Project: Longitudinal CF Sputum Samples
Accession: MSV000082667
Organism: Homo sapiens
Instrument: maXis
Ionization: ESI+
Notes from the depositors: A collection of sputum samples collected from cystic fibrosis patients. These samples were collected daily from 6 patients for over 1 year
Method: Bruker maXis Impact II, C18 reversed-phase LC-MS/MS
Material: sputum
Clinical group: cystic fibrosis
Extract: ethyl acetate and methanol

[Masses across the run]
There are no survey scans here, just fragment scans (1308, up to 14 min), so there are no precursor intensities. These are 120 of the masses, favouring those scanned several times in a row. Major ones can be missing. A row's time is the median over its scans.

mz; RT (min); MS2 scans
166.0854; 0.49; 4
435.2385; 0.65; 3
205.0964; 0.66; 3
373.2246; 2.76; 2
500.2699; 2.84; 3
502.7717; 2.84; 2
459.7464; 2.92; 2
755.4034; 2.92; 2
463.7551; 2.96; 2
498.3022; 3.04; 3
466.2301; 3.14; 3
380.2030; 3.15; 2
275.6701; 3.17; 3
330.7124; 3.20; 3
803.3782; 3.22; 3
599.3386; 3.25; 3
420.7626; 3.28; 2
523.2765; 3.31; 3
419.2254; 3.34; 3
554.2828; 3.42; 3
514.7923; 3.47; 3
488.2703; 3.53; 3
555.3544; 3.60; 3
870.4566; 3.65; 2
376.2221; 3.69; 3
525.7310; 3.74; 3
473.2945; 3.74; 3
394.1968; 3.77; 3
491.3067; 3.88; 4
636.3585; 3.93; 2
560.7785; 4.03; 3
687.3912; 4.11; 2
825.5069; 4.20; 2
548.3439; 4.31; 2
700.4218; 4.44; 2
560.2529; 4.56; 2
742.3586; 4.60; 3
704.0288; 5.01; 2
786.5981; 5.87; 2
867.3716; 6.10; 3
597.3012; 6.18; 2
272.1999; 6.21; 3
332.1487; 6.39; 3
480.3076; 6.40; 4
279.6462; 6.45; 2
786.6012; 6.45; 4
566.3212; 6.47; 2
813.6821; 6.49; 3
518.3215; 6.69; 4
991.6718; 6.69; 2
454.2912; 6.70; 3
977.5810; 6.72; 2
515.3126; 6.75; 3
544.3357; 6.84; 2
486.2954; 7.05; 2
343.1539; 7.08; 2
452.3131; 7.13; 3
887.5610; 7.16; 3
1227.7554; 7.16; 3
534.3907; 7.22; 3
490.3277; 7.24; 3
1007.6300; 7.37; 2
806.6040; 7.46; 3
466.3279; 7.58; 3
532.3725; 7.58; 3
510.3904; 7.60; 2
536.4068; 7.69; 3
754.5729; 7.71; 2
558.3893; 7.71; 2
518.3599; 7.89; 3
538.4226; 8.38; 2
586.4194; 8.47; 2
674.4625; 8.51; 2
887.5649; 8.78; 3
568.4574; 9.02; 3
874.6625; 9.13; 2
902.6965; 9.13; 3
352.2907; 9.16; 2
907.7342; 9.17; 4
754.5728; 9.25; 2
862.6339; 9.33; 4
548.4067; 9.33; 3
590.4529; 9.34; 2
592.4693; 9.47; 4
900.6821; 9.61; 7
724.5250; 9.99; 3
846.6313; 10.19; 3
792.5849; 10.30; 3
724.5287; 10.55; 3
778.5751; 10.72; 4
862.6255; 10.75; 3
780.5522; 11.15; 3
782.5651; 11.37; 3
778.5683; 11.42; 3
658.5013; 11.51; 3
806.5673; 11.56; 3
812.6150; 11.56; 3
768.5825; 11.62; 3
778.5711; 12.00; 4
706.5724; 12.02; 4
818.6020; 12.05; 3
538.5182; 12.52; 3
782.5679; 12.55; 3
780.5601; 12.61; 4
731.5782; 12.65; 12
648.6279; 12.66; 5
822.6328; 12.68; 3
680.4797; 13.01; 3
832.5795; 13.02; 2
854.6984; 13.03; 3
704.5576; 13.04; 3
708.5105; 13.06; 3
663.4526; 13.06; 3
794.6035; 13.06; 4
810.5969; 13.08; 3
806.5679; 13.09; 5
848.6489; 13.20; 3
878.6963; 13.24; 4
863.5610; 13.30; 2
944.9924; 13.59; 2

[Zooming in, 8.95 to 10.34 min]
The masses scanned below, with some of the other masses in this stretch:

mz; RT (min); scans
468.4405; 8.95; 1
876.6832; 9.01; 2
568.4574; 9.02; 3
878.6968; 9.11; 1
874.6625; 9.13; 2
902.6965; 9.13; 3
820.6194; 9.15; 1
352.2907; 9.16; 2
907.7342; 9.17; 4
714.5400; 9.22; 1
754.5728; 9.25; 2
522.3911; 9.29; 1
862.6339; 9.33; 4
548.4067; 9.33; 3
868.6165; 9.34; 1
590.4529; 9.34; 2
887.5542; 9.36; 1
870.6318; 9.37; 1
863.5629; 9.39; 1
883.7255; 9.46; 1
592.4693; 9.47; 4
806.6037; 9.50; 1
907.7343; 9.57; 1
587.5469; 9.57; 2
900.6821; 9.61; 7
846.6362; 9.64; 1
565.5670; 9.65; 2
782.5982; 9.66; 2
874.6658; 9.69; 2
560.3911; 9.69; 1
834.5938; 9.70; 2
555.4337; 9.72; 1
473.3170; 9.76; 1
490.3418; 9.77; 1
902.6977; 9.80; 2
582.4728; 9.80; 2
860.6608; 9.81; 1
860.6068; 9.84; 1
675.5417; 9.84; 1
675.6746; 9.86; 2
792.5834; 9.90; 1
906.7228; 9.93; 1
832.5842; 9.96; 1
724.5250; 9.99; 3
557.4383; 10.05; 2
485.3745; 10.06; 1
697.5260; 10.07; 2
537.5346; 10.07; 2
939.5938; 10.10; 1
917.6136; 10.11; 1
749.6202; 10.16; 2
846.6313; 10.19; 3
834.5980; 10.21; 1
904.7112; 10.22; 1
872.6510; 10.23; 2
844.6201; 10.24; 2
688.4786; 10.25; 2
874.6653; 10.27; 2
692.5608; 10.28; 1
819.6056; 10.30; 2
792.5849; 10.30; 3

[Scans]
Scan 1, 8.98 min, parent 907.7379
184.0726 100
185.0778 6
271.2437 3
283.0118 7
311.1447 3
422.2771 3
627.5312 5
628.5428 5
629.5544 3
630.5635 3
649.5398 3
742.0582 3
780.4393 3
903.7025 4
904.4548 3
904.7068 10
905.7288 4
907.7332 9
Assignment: Probably PC O-46:5, C54H100NO7P, as [M+H]+. What was isolated is the M+1 isotope of that ion.

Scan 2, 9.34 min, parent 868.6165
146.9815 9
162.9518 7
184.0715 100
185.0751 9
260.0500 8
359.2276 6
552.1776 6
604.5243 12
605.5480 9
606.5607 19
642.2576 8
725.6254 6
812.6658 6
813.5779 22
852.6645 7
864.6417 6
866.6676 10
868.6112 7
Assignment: Ion formula probably C50H88NNaO7P+. Another ion of the same compound would help confirm this.
Fragment ions:
  868.6112 C50H88NNaO7P+ (precursor)
  813.5779 C49H82O7P+
  606.5607 C42H72NO+
  146.9815 C2H5NaO4P+

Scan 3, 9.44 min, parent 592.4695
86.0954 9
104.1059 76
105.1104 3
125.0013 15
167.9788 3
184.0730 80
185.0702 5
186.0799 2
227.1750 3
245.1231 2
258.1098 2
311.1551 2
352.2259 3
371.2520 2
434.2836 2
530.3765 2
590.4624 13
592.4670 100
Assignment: Tentatively the lipid LPC O-24:1 (C32H66NO6P, [M+H]+).
Fragment ions:
  592.4670 C32H67NO6P+ (precursor)
  104.1059 C5H14NO+
  86.0954 C5H12N+

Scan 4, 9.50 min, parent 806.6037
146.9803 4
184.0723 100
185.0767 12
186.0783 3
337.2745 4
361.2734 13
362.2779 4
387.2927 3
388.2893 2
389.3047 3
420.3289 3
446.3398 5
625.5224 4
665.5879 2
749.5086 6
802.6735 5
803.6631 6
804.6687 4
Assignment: Ion formula probably C47H85NO7P+. A better scan would help confirm this.
Fragment ions:
  446.3398 C24H49NO4P+
  361.2734 C23H37O3+

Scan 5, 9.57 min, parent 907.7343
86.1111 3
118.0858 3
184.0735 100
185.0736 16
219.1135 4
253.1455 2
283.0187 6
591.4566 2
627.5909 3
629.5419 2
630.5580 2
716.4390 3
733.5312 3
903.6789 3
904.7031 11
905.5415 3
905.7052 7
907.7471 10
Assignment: Probably PC O-46:5, C54H100NO7P, as [M+H]+. What was isolated is the M+1 isotope of that ion.

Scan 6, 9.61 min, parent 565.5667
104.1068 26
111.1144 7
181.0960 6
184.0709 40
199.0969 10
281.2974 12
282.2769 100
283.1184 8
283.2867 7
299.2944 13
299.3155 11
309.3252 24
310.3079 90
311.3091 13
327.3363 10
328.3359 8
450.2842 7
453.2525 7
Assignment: Small ions: 104.1068 C5H14NO+. Possible markers: 104.1068 (choline).

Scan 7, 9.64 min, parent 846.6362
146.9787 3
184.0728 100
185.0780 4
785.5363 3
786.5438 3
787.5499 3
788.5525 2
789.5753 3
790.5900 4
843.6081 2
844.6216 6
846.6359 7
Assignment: Tentatively the lipid PC O-42:7 (C50H88NO7P, [M+H]+). A better scan would help confirm this.

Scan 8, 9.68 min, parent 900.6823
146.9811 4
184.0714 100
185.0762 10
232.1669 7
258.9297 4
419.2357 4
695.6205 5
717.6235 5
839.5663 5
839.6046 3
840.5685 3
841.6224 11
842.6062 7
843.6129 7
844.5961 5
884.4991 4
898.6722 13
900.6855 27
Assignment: Tentatively the lipid PC O-46:8 (C54H94NO7P, [M+H]+).
Fragment ions:
  900.6855 C54H95NO7P+ (precursor)
  842.6062 C50H85NO7P+
  232.1669 C15H22NO+

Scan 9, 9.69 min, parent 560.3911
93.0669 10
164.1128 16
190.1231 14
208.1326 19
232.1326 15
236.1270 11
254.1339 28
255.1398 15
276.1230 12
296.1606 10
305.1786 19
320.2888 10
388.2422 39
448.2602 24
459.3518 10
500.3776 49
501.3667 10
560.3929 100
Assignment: Ion C31H55NNaO6+, likely [M+Na]+ of C31H55NO6; structure open. A better scan would help confirm this.
Fragment ions:
  560.3929 C31H55NNaO6+ (precursor)
  388.2422 C21H35NNaO4+
  320.2888 C19H39NNaO+
  276.1230 C15H18NO4+
  254.1339 C11H21NNaO4+
  236.1270 C13H18NO3+
  232.1326 C14H18NO2+
  208.1326 C12H18NO2+

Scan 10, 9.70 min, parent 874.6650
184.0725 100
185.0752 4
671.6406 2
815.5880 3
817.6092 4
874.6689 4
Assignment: Ion formula probably C52H93NO7P+. A better scan would help confirm this.

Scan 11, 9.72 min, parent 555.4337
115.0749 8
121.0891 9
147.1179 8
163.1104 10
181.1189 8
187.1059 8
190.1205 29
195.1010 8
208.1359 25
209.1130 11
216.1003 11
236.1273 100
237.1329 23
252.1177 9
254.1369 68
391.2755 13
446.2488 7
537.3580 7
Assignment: Appears at about the same time as scan 9, and the two masses fit one molecule, C31H55NO6, as [M+Na]+ there and [M+NH4]+ here. The ion is then C31H59N2O6+.
Fragment ions:
  254.1369 C13H20NO4+
  236.1273 C13H18NO3+
  216.1003 C13H14NO2+
  209.1130 C7H17N2O5+
  195.1010 C11H15O3+
  190.1205 C12H16NO+
  187.1059 C8H15N2O3+
  163.1104 C11H15O+
  115.0749 C6H11O2+

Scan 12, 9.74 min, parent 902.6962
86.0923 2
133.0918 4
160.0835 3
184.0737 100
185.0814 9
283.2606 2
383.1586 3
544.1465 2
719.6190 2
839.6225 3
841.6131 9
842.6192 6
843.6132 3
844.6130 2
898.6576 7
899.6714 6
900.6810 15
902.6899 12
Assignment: Tentatively the lipid PC O-46:7 (C54H96NO7P, [M+H]+). A better scan would help confirm this.

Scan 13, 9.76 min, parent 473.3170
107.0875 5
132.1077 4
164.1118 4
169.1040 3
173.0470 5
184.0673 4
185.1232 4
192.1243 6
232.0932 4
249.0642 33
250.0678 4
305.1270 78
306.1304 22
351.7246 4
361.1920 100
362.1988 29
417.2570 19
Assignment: Ion C29H46O3P+, likely [M+H]+ of C29H45O3P; structure open. Class: Benzene and substituted derivatives. A better scan would help confirm this.
Candidates for C29H45O3P [M+H]+, with the chance of each:
  bis(2,4-ditert-butylphenyl) methyl phosphite, COP(Oc1ccc(C(C)(C)C)cc1C(C)(C)C)Oc1ccc(C(C)(C)C)cc1C(C)(C)C (24%)
  CC(C)(C)c1ccc(OP(C)(=O)Oc2ccc(C(C)(C)C)cc2C(C)(C)C)c(C(C)(C)C)c1 (7%)
  Cc1cc(C(C)(C)C)c(OP(O)Oc2ccc(C(C)(C)C)cc2C(C)(C)C)c(C(C)(C)C)c1 (3%)
  other (66%)
Fragment ions:
  362.1988 C21H31O3P+•
  361.1920 C21H30O3P+
  305.1270 C17H22O3P+

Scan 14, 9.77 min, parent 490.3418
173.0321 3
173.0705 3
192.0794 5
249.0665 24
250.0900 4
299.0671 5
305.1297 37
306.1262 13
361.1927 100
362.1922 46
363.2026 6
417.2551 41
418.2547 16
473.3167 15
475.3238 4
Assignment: Comes out with scan 13, and the two masses fit one molecule, C29H45O3P, as [M+H]+ there and [M+NH4]+ here. So this ion is probably C29H49NO3P+.
Candidates for C29H45O3P [M+NH4]+, with the chance of each:
  CC(C)(C)c1ccc(OP(C)(=O)Oc2ccc(C(C)(C)C)cc2C(C)(C)C)c(C(C)(C)C)c1 (24%)
  bis(2,4-ditert-butylphenyl) methyl phosphite, COP(Oc1ccc(C(C)(C)C)cc1C(C)(C)C)Oc1ccc(C(C)(C)C)cc1C(C)(C)C (7%)
  other (69%)
Fragment ions:
  473.3167 C29H46O3P+
  417.2551 C25H38O3P+
  361.1927 C21H30O3P+
  305.1297 C17H22O3P+
  249.0665 C13H14O3P+
  192.0794 C14H10N+

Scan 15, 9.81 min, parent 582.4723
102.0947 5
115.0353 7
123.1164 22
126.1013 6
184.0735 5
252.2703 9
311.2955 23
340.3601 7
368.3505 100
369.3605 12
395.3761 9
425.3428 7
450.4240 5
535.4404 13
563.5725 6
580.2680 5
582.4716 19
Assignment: Ion formula C34H64NO6+; adduct and structure open. A better scan would help confirm this.
Fragment ions:
  582.4716 C34H64NO6+ (precursor)
  368.3505 C23H46NO2+
  123.1164 C9H15+

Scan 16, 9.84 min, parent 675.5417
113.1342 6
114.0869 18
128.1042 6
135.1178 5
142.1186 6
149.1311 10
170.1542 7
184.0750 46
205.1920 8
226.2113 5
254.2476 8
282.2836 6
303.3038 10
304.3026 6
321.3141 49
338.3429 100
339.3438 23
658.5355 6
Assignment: Ion formula probably C37H76N2O6P+.

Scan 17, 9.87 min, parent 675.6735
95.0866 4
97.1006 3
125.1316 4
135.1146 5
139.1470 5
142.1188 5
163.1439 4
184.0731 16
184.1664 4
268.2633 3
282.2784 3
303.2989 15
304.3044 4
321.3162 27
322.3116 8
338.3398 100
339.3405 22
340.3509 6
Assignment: Ion formula probably C44H87N2O2+.
Fragment ions:
  338.3398 C22H44NO+
  303.2989 C17H39N2O2+
  163.1439 C7H19N2O2+
  139.1470 C10H19+
  125.1316 C9H17+

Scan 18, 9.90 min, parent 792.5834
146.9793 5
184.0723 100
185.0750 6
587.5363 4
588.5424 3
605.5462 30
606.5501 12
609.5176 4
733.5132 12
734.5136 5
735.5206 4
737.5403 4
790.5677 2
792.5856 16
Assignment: Ion formula probably C46H83NO7P+. A better scan would help confirm this.
Fragment ions:
  792.5856 C46H83NO7P+ (precursor)
  733.5132 C43H74O7P+
  605.5462 C39H73O4+

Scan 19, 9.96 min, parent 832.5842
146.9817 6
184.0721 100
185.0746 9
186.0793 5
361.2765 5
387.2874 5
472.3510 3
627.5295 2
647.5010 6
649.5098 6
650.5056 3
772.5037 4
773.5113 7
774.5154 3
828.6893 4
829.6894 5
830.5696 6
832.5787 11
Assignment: Tentatively the lipid PC 40:7 (C48H82NO8P, [M+H]+).
Fragment ions:
  832.5787 C48H83NO8P+ (precursor)
  773.5113 C45H74O8P+
  387.2874 C25H39O3+

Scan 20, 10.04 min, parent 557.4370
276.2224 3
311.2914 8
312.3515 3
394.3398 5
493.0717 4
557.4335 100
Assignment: Ion formula probably C30H62NaO7+. Another ion of the same compound would help confirm this.
Fragment ions:
  557.4335 C30H62NaO7+ (precursor)
  311.2914 C20H39O2+

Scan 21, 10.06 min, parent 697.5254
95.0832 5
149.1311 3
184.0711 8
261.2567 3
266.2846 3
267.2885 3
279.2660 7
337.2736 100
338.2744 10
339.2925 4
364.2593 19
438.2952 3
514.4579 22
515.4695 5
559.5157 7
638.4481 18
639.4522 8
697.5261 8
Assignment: Ion formula C37H75N2NaO6P+; adduct and structure open.
Fragment ions:
  697.5261 C37H75N2NaO6P+ (precursor)
  638.4481 C34H66NNaO6P+

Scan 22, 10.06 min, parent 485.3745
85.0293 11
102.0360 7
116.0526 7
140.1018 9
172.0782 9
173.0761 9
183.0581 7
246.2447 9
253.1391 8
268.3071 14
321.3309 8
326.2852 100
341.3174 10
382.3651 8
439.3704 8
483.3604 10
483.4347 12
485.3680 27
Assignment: Ion C27H53N2O3S+, likely [M+H]+ of C27H52N2O3S; structure open. Class: Carboxylic acids and derivatives. A better scan would help confirm this.
Fragment ions:
  439.3704 C26H51N2OS+
  382.3651 C24H48NO2+
  341.3174 C25H41+
  326.2852 C20H40NS+
  183.0581 C8H11N2OS+
  172.0782 C8H14NOS+
  116.0526 C5H10NS+
  102.0360 C4H8NS+

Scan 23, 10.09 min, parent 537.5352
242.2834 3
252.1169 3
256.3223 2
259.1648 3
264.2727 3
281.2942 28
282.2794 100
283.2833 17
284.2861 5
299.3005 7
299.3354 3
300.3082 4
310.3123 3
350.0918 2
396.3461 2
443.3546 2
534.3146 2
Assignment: [M+H]+ of C34H68N2O2; a weak lead is N-[2-(hexadecanoylamino)ethyl]hexadecanamide, CCCCCCCCCCCCCCCC(=O)NCCNC(=O)CCCCCCCCCCCCCCC or something close to it. Class: Fatty Acyls. A better scan would help confirm this.
Fragment ions:
  282.2794 C18H36NO+
  281.2942 C18H37N2+

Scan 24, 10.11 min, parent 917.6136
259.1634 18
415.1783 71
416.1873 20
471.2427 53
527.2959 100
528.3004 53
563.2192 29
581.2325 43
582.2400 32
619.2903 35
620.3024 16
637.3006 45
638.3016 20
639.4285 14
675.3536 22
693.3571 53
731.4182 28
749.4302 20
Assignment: Ion formula probably C56H85O10+. A better scan would help confirm this.

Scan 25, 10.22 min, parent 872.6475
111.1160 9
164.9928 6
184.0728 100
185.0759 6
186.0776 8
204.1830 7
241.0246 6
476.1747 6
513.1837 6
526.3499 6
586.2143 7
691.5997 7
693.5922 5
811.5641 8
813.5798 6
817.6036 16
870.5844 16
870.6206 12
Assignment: Ion formula probably C52H91NO7P+. A better scan would help confirm this.
Fragment ions:
  817.6036 C49H86O7P+
  813.5798 C49H82O7P+
  241.0246 C10H10O5P+
  111.1160 C8H15+

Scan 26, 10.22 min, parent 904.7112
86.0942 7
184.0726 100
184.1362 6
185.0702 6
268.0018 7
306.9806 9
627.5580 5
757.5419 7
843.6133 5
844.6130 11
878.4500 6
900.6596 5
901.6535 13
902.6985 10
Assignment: Probably PC O-46:6, C54H98NO7P, as [M+H]+. A better scan would help confirm this.

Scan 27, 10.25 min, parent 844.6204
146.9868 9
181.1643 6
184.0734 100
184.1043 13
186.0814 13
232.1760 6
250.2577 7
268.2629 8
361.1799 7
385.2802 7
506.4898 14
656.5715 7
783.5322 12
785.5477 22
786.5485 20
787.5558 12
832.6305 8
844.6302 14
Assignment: Ion formula probably C48H88NNaO7P+. Class: Glycerophospholipids. A better scan would help confirm this.
Fragment ions:
  787.5558 C45H81NaO7P+
  786.5485 C45H80NaO7P+•
  268.2629 C17H34NO+

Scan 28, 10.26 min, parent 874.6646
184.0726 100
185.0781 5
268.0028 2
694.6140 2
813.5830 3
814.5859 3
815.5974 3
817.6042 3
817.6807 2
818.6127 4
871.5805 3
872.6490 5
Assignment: Ion formula probably C52H93NO7P+. A better scan would help confirm this.

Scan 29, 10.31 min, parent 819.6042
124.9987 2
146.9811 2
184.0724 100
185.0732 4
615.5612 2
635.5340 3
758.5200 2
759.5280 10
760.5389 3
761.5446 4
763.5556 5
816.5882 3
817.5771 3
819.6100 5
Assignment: Tentatively the lipid PC O-40:7 (C48H84NO7P, [M+H]+). What was isolated is the M+1 isotope of that ion.

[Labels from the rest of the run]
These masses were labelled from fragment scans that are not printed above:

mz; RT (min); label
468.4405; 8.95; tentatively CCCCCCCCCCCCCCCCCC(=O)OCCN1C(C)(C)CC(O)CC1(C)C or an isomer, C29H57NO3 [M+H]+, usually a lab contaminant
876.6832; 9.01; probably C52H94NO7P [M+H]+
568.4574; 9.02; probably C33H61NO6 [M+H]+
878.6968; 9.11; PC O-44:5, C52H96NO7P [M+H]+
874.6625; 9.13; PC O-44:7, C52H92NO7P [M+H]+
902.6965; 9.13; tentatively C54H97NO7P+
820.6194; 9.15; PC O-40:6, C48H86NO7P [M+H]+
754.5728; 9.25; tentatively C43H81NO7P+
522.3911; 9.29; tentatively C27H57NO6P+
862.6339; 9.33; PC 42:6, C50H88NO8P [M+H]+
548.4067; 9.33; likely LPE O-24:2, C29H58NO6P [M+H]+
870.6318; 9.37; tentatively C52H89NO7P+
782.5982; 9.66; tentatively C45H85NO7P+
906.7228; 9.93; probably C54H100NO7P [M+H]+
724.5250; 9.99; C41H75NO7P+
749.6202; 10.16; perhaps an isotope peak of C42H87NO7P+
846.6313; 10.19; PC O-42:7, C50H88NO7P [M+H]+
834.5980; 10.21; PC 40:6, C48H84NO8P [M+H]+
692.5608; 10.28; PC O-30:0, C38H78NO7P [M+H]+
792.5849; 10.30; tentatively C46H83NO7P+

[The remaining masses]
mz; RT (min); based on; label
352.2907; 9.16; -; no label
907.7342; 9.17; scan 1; perhaps an isotope peak of C54H101NO7P+
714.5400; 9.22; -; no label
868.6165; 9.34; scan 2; tentatively C50H88NNaO7P+
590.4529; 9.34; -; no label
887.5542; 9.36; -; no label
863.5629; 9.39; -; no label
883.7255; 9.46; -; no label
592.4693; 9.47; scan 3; tentatively LPC O-24:1, C32H66NO6P [M+H]+
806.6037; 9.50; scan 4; tentatively C47H85NO7P+
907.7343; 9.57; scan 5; perhaps an isotope peak of C54H101NO7P+
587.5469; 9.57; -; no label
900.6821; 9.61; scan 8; tentatively PC O-46:8, C54H94NO7P [M+H]+
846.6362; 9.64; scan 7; tentatively PC O-42:7, C50H88NO7P [M+H]+
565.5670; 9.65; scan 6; no label
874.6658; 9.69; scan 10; tentatively C52H93NO7P+
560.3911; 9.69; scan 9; probably C31H55NO6 [M+Na]+
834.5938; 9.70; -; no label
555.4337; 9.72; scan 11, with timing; probably [M+NH4]+ of the molecule that gives 560.3911 (C31H55NO6)
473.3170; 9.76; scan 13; probably C29H45O3P [M+H]+
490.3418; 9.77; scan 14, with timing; probably [M+NH4]+ of the molecule that gives 473.3170 (C29H45O3P)
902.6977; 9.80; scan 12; tentatively PC O-46:7, C54H96NO7P [M+H]+
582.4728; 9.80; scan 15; probably C34H64NO6+
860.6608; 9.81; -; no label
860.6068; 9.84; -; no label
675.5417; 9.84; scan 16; tentatively C37H76N2O6P+
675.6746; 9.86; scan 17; tentatively C44H87N2O2+
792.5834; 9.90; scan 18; tentatively C46H83NO7P+
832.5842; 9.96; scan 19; tentatively PC 40:7, C48H82NO8P [M+H]+
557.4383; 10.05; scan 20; tentatively C30H62NaO7+
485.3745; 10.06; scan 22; probably C27H52N2O3S [M+H]+
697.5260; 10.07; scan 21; C37H75N2NaO6P+
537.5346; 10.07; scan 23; tentatively N-[2-(hexadecanoylamino)ethyl]hexadecanamide or an isomer, C34H68N2O2 [M+H]+, usually a lab contaminant
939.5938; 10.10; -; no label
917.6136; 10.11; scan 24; tentatively C56H85O10+
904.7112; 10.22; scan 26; likely PC O-46:6, C54H98NO7P [M+H]+
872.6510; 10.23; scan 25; tentatively C52H91NO7P+
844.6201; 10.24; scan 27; tentatively C48H88NNaO7P+
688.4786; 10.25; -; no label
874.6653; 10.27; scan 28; tentatively C52H93NO7P+
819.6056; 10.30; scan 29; perhaps an isotope peak of C48H85NO7P+

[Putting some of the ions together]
- At 9.69 min, 2 masses probably come from one molecule, C31H55NO6: 560.3911 [M+Na]+ and 555.4337 [M+NH4]+.
- At 9.76 min, 2 masses probably come from one molecule, C29H45O3P: 473.3170 [M+H]+ and 490.3418 [M+NH4]+.